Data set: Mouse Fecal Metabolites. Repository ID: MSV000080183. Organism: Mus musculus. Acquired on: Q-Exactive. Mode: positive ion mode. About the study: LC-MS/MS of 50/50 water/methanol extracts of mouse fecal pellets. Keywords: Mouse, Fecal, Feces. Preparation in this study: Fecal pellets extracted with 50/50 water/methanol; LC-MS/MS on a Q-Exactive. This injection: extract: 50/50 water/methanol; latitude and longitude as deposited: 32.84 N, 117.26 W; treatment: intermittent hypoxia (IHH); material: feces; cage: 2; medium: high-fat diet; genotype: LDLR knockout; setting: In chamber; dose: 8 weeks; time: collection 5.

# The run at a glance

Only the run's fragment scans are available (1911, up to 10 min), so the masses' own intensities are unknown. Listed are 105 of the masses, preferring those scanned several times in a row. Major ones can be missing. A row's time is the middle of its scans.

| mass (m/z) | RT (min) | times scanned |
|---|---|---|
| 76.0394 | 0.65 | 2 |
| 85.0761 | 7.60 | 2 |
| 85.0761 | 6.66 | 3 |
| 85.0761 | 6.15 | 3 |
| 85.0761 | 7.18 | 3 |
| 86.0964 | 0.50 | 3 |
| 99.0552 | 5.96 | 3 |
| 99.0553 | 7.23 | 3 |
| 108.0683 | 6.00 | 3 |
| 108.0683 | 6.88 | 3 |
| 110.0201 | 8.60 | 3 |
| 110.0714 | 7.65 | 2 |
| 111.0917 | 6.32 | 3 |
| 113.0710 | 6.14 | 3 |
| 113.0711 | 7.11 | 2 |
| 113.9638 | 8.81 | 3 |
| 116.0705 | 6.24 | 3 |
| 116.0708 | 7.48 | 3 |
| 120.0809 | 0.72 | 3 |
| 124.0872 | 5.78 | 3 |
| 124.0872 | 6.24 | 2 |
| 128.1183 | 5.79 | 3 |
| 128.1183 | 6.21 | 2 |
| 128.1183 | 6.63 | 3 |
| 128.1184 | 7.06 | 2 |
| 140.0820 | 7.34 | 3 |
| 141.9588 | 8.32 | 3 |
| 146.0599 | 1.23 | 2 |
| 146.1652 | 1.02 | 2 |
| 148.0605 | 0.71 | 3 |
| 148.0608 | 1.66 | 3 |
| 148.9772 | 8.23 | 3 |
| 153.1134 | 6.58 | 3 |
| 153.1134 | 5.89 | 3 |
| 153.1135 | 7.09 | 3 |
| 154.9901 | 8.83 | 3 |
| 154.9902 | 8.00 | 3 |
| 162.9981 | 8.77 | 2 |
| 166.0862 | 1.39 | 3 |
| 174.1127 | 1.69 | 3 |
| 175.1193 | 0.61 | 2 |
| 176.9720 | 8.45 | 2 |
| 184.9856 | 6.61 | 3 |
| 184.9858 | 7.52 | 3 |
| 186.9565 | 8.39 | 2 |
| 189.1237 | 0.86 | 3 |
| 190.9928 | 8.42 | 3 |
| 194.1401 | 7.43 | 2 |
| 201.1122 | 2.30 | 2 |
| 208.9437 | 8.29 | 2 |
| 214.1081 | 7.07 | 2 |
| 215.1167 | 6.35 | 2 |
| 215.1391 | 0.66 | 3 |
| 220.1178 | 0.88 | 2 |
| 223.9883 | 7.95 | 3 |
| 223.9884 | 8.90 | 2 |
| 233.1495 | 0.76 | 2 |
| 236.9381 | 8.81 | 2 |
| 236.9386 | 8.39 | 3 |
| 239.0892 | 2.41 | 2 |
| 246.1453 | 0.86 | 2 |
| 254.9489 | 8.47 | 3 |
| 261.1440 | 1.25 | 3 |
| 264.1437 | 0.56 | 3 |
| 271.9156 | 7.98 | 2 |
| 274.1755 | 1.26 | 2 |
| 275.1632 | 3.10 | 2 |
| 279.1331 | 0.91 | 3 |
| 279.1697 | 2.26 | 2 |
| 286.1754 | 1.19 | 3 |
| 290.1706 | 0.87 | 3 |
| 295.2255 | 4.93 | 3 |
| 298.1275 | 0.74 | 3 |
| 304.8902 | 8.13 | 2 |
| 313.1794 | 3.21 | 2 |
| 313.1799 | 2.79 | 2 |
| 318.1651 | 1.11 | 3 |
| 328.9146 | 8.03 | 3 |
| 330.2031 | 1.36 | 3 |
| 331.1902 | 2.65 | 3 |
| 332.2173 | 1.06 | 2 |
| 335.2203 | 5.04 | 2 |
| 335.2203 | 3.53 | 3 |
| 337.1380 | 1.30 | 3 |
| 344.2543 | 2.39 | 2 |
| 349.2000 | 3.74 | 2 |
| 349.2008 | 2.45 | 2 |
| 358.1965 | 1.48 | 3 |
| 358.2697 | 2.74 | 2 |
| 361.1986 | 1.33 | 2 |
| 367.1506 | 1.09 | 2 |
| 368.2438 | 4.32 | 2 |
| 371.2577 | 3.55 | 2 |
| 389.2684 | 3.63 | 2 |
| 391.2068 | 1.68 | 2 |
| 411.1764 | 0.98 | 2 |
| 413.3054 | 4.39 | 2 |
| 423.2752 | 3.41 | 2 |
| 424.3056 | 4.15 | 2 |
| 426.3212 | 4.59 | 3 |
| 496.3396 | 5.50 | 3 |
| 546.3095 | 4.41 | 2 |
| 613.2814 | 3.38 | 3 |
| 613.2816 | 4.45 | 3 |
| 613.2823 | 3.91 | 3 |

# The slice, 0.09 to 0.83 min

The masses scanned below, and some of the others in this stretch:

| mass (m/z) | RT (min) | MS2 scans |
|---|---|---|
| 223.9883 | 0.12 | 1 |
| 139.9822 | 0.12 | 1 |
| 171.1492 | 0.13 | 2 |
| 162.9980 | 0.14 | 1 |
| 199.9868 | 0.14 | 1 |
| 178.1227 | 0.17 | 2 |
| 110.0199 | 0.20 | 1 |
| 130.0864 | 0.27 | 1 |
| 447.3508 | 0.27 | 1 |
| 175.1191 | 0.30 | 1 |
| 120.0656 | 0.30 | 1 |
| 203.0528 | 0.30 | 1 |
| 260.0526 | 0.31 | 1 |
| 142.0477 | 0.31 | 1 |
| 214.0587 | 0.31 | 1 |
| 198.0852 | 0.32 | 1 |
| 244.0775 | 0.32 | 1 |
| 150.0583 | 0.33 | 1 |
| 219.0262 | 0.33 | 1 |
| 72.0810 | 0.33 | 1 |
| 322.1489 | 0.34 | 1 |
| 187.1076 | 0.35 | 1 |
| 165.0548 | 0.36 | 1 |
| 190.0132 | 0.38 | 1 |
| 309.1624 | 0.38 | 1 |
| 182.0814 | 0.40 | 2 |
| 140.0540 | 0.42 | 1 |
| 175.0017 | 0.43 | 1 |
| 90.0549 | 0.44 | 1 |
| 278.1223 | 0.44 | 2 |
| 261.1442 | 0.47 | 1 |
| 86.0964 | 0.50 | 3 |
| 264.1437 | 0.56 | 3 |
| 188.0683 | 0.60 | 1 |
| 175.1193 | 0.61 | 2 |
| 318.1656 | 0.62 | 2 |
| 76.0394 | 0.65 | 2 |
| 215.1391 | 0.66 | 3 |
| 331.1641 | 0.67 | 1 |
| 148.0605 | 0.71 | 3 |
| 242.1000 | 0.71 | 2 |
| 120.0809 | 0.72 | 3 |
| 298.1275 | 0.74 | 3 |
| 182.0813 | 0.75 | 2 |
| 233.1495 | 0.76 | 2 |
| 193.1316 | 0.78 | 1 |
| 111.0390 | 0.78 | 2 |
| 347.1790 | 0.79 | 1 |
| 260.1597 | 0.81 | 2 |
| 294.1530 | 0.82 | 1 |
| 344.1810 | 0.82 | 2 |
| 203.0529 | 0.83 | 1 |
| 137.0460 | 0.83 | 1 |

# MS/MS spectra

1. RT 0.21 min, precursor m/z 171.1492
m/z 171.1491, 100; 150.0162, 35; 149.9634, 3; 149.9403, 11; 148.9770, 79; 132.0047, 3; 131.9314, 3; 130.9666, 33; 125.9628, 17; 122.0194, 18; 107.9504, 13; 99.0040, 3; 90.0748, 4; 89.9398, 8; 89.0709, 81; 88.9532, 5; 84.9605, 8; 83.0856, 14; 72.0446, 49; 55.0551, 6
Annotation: [M+H]+ of C9H18N2O; a weak lead is 3-Cyclohexyl-1,1-dimethylurea, CN(C)C(=O)NC1CCCCC1 or something close to it.

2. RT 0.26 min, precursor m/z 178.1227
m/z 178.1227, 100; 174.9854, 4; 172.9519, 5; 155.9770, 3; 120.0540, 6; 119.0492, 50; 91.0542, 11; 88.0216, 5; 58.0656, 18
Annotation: Ion formula C11H16NO+; adduct and structure open. This scan alone may not settle the call. Confidence 0.97.
Assigned peaks: 178.1227 C11H16NO+ precursor; 119.0492 C8H7O+ loss of C3H9N; 91.0542 C7H7+ loss of C4H9NO; 58.0656 C3H8N+
Candidates for C11H16NO [M]+, with the chance of each: 0.25 (2-formylphenyl)methyl-trimethylazanium, C[N+](C)(C)Cc1ccccc1C=O; 0.20 (3-formylphenyl)methyl-trimethylazanium, C[N+](C)(C)Cc1cccc(C=O)c1; 0.09 trimethyl(phenacyl)azanium, C[N+](C)(C)CC(=O)c1ccccc1; 0.46 not listed

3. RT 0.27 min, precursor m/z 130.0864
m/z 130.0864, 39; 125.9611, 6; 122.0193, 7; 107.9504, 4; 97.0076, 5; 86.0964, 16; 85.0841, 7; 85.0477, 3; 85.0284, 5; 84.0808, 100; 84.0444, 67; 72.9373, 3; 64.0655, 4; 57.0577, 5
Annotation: Tentatively Pipecolic acid, O=C(O)C1CCCCN1 (C6H11NO2, [M+H]+). Confidence 0.67. Likely class: Carboxylic acids and derivatives.
Assigned peaks: 130.0864 C6H12NO2+ precursor; 86.0964 C5H12N+ loss of CO2; 85.0284 C4H5O2+ loss of C2H7N; 84.0808 C5H10N+ loss of CH2O2; 84.0444 C4H6NO+ loss of C2H6O
Candidates for C6H11NO2 [M+H]+, with the chance of each: 0.67 Pipecolic acid, O=C(O)C1CCCCN1; 0.33 not listed

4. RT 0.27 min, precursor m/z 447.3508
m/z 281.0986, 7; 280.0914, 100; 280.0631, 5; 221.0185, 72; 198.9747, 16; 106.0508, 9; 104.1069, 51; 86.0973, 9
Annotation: By mass alone: 104.1069 C5H14NO+, 86.0973 C5H12N+. Formula: undetermined. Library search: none.

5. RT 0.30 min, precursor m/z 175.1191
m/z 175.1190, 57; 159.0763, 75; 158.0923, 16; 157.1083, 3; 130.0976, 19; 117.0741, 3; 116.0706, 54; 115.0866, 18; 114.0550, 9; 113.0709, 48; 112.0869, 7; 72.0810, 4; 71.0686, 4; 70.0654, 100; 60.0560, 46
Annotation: Likely Arginine, NC(N)=NCCCC(N)C(=O)O (C6H14N4O2, [M+H]+). Confidence 0.88. Likely class: Carboxylic acids and derivatives.
Assigned peaks: 175.1190 C6H15N4O2+ precursor; 158.0923 C6H12N3O2+ loss of NH3; 130.0976 C5H12N3O+ loss of CH3NO; 116.0706 C5H10NO2+ (piece *CCCC(N)C(=O)O); 115.0866 C5H11N2O+ loss of CH4N2O; 114.0550 C5H8NO2+ loss of CH7N3; 113.0709 C5H9N2O+ loss of CH6N2O; 112.0869 C5H10N3+ loss of CH5NO2; 70.0654 C4H8N+
Candidates for C6H14N4O2 [M+H]+, with the chance of each: 0.88 Arginine, NC(N)=NCCCC(N)C(=O)O; 0.12 not listed

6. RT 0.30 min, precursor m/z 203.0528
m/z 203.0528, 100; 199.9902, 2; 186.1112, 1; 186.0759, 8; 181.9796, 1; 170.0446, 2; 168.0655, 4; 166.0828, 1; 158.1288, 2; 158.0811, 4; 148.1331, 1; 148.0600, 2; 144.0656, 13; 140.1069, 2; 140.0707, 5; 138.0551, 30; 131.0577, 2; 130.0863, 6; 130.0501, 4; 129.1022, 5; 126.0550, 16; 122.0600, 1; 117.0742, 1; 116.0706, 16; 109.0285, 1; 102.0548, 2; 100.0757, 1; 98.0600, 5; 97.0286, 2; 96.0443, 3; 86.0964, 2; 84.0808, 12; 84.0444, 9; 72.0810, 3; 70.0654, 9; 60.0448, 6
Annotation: By mass alone: 130.0501 C5H8NO3+, 84.0444 C4H6NO+, 60.0448 C2H6NO+. Formula: undetermined. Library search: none.

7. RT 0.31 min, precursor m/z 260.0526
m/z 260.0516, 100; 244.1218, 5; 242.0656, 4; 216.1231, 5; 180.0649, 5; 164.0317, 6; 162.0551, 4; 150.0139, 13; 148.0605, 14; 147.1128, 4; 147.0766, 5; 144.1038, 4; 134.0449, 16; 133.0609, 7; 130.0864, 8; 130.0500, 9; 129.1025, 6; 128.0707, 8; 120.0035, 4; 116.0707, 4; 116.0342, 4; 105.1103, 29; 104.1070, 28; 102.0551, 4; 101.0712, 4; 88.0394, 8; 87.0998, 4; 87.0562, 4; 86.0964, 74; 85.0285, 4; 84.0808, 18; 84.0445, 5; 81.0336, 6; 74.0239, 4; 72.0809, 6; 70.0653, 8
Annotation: Best ion formula, uncertain: C8H15KNO6+. Another ion of the same compound would help confirm this. Confidence 0.67.
Assigned peaks: 260.0516 C8H15KNO6+ precursor; 148.0605 C5H10NO4+; 134.0449 C4H8NO4+; 130.0864 C6H12NO2+; 130.0500 C5H8NO3+; 128.0707 C6H10NO2+; 116.0707 C5H10NO2+; 116.0342 C4H6NO3+; 104.1070 C5H14NO+; 102.0551 C4H8NO2+; 88.0394 C3H6NO2+; 86.0964 C5H12N+; 85.0285 C4H5O2+; 84.0808 C5H10N+; 84.0445 C4H6NO+; 81.0336 C5H5O+; 74.0239 C2H4NO2+; 72.0809 C4H10N+; 70.0653 C4H8N+

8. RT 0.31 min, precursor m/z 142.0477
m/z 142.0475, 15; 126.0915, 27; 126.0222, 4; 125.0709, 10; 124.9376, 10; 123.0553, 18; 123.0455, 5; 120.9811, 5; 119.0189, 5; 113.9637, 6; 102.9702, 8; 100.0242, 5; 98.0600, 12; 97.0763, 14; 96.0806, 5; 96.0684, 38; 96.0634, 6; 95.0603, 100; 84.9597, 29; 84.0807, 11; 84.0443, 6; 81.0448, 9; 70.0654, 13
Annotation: Ion formula C4H9NNaO3+; adduct and structure open. Another ion of the same compound would help confirm this.

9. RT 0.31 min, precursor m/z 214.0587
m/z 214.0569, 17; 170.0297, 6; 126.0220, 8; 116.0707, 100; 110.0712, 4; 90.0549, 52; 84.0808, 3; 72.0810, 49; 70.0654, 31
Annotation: Likely Citrulline, NC(=O)NCCCC(N)C(=O)O (C6H13N3O3, [M+K]+). Confidence 0.84. Likely class: Carboxylic acids and derivatives.
Assigned peaks: 214.0569 C6H13KN3O3+ precursor; 116.0707 C5H10NO2+ (piece *CCCC(N)C(=O)O); 90.0549 C3H8NO2+; 72.0810 C4H10N+; 70.0654 C4H8N+
Candidates for C6H13N3O3 [M+K]+, with the chance of each: 0.84 Citrulline, NC(=O)NCCCC(N)C(=O)O; 0.16 not listed

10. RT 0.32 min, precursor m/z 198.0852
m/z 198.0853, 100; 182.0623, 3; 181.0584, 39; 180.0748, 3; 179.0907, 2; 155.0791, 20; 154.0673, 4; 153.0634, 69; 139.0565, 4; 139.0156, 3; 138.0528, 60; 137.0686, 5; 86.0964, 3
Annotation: Comes out with scan 9, and the two masses fit one molecule, C6H13N3O3, as [M+K]+ there and [M+Na]+ here. [M+Na]+, C6H13N3O3, N(CCCC(N)C(=O)O)C(N)=O, Citrulline [level 2]. Belongs to Organic acids and derivatives > Carboxylic acids and derivatives.
Assigned peaks: 198.0853 C6H13N3NaO3+ precursor; 181.0584 C6H10N2NaO3+ loss of NH3; 180.0748 C6H11N3NaO2+ loss of H2O; 155.0791 C5H12N2NaO2+ loss of HNCO; 153.0634 C5H10N2NaO2+ loss of CH3NO; 138.0528 C5H9NNaO2+ loss of CH4N2O; 137.0686 C5H10N2NaO+ loss of CH3NO2

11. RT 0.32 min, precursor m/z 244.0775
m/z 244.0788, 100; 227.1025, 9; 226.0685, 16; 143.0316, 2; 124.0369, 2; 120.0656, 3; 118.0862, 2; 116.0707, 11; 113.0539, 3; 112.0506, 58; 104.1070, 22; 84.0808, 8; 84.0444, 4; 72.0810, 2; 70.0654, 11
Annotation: C8H15NNaO6+; most likely C8H15NO6 as [M+Na]+. No structure assigned. This scan alone may not settle the call. Confidence 0.87.
Assigned peaks: 244.0788 C8H15NNaO6+ precursor; 226.0685 C8H13NNaO5+ loss of H2O; 120.0656 C4H10NO3+; 116.0707 C5H10NO2+; 104.1070 C5H14NO+; 84.0808 C5H10N+; 84.0444 C4H6NO+; 72.0810 C4H10N+; 70.0654 C4H8N+
Candidates for C8H15NO6 [M+Na]+, with the chance of each: 0.21 N-Acetyl-D-Mannosamine, CC(=O)NC(C=O)C(O)C(O)C(O)CO; 0.18 N-acetylglucosamine, CC(=O)NC1C(O)OC(CO)C(O)C1O; 0.61 not listed

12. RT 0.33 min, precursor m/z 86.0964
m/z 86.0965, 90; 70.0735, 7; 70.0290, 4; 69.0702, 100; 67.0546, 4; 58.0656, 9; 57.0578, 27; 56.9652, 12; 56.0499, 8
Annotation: C5H12N+; most likely C5H11N as [M+H]+. No structure assigned. Confidence 0.81.
Assigned peaks: 86.0965 C5H12N+ precursor; 69.0702 C5H9+ loss of NH3; 58.0656 C3H8N+ loss of C2H4; 56.0499 C3H6N+ loss of C2H6

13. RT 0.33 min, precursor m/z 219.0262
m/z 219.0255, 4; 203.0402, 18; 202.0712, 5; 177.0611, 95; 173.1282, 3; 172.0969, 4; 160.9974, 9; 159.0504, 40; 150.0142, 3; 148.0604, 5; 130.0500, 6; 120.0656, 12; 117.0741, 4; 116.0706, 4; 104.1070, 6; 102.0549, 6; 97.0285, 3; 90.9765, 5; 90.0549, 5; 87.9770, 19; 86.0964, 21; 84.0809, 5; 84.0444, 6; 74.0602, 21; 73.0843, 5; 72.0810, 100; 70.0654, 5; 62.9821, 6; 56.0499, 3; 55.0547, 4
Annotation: By mass alone: 130.0500 C5H8NO3+, 102.0549 C4H8NO2+, 90.0549 C3H8NO2+, 84.0444 C4H6NO+, 74.0602 C3H8NO+. Formula: undetermined. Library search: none.

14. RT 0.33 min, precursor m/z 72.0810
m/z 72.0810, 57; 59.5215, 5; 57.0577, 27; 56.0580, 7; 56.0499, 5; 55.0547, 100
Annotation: Ion formula C4H10N+; adduct and structure open. May be an in-source fragment. Confidence 1.00.
Assigned peaks: 72.0810 C4H10N+ precursor; 56.0499 C3H6N+ loss of CH4; 55.0547 C4H7+ loss of NH3

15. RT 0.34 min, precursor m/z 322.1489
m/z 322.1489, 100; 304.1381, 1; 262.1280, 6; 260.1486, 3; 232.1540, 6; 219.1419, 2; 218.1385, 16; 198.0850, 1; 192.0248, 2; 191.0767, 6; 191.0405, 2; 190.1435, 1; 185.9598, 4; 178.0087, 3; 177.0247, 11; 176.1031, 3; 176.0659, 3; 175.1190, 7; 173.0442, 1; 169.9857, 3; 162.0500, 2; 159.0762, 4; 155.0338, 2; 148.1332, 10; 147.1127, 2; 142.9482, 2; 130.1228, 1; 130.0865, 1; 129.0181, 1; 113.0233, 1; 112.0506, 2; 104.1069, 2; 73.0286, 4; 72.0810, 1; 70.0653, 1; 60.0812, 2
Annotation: Best ion formula, uncertain: C13H24NO8+. Confidence 0.75.
Assigned peaks: 322.1489 C13H24NO8+ precursor; 304.1381 C13H22NO7+ loss of H2O; 262.1280 C11H20NO6+ loss of C2H4O2; 260.1486 C12H22NO5+ loss of CH2O3; 232.1540 C11H22NO4+ loss of C2H2O4; 218.1385 C10H20NO4+; 190.1435 C9H20NO3+; 173.0442 C7H9O5+; 155.0338 C7H7O4+; 148.1332 C7H18NO2+; 130.1228 C7H16NO+; 130.0865 C6H12NO2+; 129.0181 C5H5O4+; 113.0233 C5H5O3+; 104.1069 C5H14NO+; 73.0286 C3H5O2+; 72.0810 C4H10N+; 70.0653 C4H8N+; 60.0812 C3H10N+

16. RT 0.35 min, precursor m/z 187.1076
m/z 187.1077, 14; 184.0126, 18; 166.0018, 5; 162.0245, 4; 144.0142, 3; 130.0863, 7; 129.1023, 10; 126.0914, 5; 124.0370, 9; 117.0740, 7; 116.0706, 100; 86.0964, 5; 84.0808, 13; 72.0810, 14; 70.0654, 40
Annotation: [M+H]+ of C8H14N2O3; probably Alanyl-proline, CC(N)C(=O)N1CCCC1C(=O)O or a near isomer. Confidence 0.73. Likely class: Carboxylic acids and derivatives.
Assigned peaks: 187.1077 C8H15N2O3+ precursor; 130.0863 C6H12NO2+ loss of C2H3NO; 129.1023 C6H13N2O+ loss of C2H2O2; 126.0914 C7H12NO+ loss of CH3NO2; 116.0706 C5H10NO2+ loss of C3H5NO; 86.0964 C5H12N+; 84.0808 C5H10N+; 72.0810 C4H10N+; 70.0654 C4H8N+

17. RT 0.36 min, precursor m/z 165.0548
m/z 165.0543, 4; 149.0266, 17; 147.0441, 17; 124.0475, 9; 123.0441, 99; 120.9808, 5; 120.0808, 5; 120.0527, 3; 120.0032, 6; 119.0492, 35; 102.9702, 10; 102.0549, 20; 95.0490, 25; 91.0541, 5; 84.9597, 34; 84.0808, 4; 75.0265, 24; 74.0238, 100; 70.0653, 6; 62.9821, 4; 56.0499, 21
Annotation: Ion formula C9H9O3+; adduct and structure open. Some main peaks are unassigned, so the spectrum may be mixed.

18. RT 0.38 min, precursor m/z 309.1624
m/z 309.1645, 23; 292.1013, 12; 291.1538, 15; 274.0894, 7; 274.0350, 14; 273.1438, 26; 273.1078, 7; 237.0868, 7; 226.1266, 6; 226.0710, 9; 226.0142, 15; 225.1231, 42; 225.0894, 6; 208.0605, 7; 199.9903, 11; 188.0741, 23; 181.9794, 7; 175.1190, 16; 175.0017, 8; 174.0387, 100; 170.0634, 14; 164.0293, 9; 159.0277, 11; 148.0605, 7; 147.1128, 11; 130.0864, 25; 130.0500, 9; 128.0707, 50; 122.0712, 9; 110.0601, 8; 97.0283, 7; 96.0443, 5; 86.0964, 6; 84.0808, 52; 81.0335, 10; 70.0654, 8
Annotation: Precursor loses H2O to 291.1538. By mass alone: 86.0964 C5H12N+, 84.0808 C5H10N+, 70.0654 C4H8N+. Formula: undetermined. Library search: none.

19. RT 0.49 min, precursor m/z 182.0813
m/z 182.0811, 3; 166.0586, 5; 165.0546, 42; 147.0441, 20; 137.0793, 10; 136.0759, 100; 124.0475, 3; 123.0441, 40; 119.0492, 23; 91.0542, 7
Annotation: Tyrosine, C9H11NO3, [M+H]+, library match (level 2). SMILES NC(Cc1ccc(O)cc1)C(=O)O. Class: Organic acids and derivatives > Carboxylic acids and derivatives.
Assigned peaks: 182.0811 C9H12NO3+ precursor; 165.0546 C9H9O3+ loss of NH3; 147.0441 C9H7O2+ loss of H2O + NH3; 136.0759 C8H10NO+ loss of CH2O2; 123.0441 C7H7O2+ loss of C2H5NO; 119.0492 C8H7O+ loss of CH5NO2; 91.0542 C7H7+ loss of C2H5NO3

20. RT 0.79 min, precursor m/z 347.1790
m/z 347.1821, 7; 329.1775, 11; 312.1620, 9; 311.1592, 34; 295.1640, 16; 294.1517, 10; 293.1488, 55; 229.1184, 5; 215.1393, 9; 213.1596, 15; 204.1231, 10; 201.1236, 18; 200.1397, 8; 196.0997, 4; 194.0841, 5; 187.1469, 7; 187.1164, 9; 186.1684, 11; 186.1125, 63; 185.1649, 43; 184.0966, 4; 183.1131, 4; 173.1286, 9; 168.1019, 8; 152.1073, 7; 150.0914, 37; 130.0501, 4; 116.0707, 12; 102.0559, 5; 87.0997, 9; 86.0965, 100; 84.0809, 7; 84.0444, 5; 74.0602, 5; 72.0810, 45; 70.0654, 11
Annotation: Best ion formula, uncertain: C15H27N2O7+. This scan alone may not settle the call. Confidence 0.63.
Assigned peaks: 347.1821 C15H27N2O7+ precursor; 311.1592 C15H23N2O5+ loss of 2 H2O; 293.1488 C15H21N2O4+ loss of 3 H2O; 229.1184 C10H17N2O4+; 215.1393 C10H19N2O3+; 213.1596 C11H21N2O2+; 204.1231 C9H18NO4+; 201.1236 C9H17N2O3+; 187.1469 C14H19+; 186.1125 C9H16NO3+; 185.1649 C10H21N2O+; 184.0966 C9H14NO3+; 173.1286 C8H17N2O2+; 168.1019 C9H14NO2+; 152.1073 C9H14NO+; 150.0914 C9H12NO+; 130.0501 C5H8NO3+; 116.0707 C5H10NO2+; 102.0559 C4H8NO2+; 86.0965 C5H12N+; 84.0809 C5H10N+; 84.0444 C4H6NO+; 74.0602 C3H8NO+; 72.0810 C4H10N+; 70.0654 C4H8N+

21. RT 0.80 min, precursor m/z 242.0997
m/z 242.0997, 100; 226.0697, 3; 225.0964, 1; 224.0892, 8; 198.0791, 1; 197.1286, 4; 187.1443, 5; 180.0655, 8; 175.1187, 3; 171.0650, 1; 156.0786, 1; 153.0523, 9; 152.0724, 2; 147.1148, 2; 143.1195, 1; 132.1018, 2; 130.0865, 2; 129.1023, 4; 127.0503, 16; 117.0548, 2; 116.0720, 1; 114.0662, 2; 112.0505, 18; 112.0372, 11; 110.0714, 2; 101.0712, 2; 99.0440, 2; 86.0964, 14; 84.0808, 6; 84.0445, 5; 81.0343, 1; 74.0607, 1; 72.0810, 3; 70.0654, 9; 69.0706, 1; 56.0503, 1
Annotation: Likely pantothenic acid, CC(C)(CO)C(O)C(=O)NCCC(=O)O (C9H17NO5, [M+Na]+). Confidence 0.78.
Assigned peaks: 242.0997 C9H17NNaO5+ precursor; 226.0697 C8H13NNaO5+ loss of CH4; 224.0892 C9H15NNaO4+ loss of H2O; 171.0650 C8H11O4+; 153.0523 C6H10NaO3+ loss of C3H7NO2; 132.1018 C6H14NO2+; 130.0865 C6H12NO2+; 117.0548 C5H9O3+; 112.0372 C3H7NNaO2+; 99.0440 C5H7O2+; 86.0964 C5H12N+; 84.0808 C5H10N+; 84.0445 C4H6NO+; 81.0343 C5H5O+; 74.0607 C3H8NO+; 72.0810 C4H10N+; 70.0654 C4H8N+; 69.0706 C5H9+; 56.0503 C3H6N+
Candidates for C9H17NO5 [M+Na]+, with the chance of each: 0.78 pantothenic acid, CC(C)(CO)C(O)C(=O)NCCC(=O)O; 0.22 not listed

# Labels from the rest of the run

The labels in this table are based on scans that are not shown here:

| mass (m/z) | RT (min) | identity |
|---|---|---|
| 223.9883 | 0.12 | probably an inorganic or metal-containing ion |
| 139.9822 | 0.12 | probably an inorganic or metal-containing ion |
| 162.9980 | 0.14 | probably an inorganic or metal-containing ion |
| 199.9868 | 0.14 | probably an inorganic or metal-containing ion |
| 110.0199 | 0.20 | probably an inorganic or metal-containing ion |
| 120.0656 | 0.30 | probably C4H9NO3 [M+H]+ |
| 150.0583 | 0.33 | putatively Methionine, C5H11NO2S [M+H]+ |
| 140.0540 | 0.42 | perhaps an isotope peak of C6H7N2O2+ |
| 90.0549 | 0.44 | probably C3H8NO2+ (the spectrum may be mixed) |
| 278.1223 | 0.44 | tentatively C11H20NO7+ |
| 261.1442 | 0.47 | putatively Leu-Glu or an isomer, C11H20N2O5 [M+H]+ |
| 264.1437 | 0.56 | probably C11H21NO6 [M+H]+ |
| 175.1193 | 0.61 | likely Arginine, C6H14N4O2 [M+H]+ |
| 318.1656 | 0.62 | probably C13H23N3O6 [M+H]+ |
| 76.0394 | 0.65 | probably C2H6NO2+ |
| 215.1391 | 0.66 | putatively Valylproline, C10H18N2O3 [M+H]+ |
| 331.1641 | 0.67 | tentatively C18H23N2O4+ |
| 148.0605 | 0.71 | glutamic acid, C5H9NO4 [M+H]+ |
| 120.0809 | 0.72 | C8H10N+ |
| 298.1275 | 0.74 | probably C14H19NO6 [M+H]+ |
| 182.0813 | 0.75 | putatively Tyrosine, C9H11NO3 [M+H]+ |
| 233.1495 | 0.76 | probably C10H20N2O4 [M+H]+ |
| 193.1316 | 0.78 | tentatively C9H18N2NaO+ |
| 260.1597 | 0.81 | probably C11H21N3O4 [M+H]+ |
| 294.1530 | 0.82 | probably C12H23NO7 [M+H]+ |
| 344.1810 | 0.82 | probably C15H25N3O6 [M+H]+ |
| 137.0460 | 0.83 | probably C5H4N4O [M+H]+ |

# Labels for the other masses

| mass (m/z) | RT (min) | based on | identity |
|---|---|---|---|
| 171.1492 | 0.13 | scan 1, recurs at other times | tentatively 3-Cyclohexyl-1,1-dimethylurea or an isomer, C9H18N2O [M+H]+ (perhaps background, or a peak's tail) |
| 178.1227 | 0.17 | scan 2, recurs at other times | probably C11H16NO+ (perhaps background, or a peak's tail) |
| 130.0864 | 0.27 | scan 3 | tentatively Pipecolic acid, C6H11NO2 [M+H]+ |
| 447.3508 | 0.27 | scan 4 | unknown |
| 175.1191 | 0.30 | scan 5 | likely Arginine, C6H14N4O2 [M+H]+ |
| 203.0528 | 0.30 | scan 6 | unknown |
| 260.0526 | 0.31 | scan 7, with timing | probably [M+K]+ of the molecule that gives 244.0775 (C8H15NO6) |
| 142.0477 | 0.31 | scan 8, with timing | probably [M+Na]+ of the molecule that gives 120.0656 (C4H9NO3) |
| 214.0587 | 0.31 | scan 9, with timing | probably [M+K]+ of the molecule that gives 198.0852 (putatively Citrulline) |
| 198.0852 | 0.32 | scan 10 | putatively Citrulline, C6H13N3O3 [M+Na]+ |
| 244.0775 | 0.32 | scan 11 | probably C8H15NO6 [M+Na]+ |
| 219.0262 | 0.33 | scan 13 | unknown |
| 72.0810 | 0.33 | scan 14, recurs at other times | C4H10N+ (perhaps background, or a peak's tail) |
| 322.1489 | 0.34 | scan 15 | tentatively C13H24NO8+ |
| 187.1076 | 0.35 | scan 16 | likely Alanyl-proline or an isomer, C8H14N2O3 [M+H]+ |
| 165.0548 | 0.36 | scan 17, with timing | probably [M+H-NH3]+ of the molecule that gives 182.0814 (putatively Tyrosine) |
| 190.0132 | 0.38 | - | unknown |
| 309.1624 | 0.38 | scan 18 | unknown |
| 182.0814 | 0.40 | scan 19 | putatively Tyrosine, C9H11NO3 [M+H]+ |
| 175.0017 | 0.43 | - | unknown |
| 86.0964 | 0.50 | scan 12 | probably C5H11N [M+H]+ |
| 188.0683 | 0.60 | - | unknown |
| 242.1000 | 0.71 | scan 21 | likely pantothenic acid, C9H17NO5 [M+Na]+ |
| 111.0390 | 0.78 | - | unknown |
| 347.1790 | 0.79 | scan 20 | tentatively C15H27N2O7+ |
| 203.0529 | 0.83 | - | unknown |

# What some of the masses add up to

- At 0.30 min, 2 masses probably come from one molecule, C4H9NO3: 120.0656 [M+H]+ and 142.0477 [M+Na]+.
- At 0.32 min, 2 masses probably come from one molecule, putatively Citrulline (C6H13N3O3): 198.0852 [M+Na]+ and 214.0587 [M+K]+.
- At 0.32 min, 2 masses probably come from one molecule, C8H15NO6: 244.0775 [M+Na]+ and 260.0526 [M+K]+.
- At 0.40 min, 2 masses probably come from one molecule, putatively Tyrosine (C9H11NO3): 182.0814 [M+H]+ and 165.0548 [M+H-NH3]+.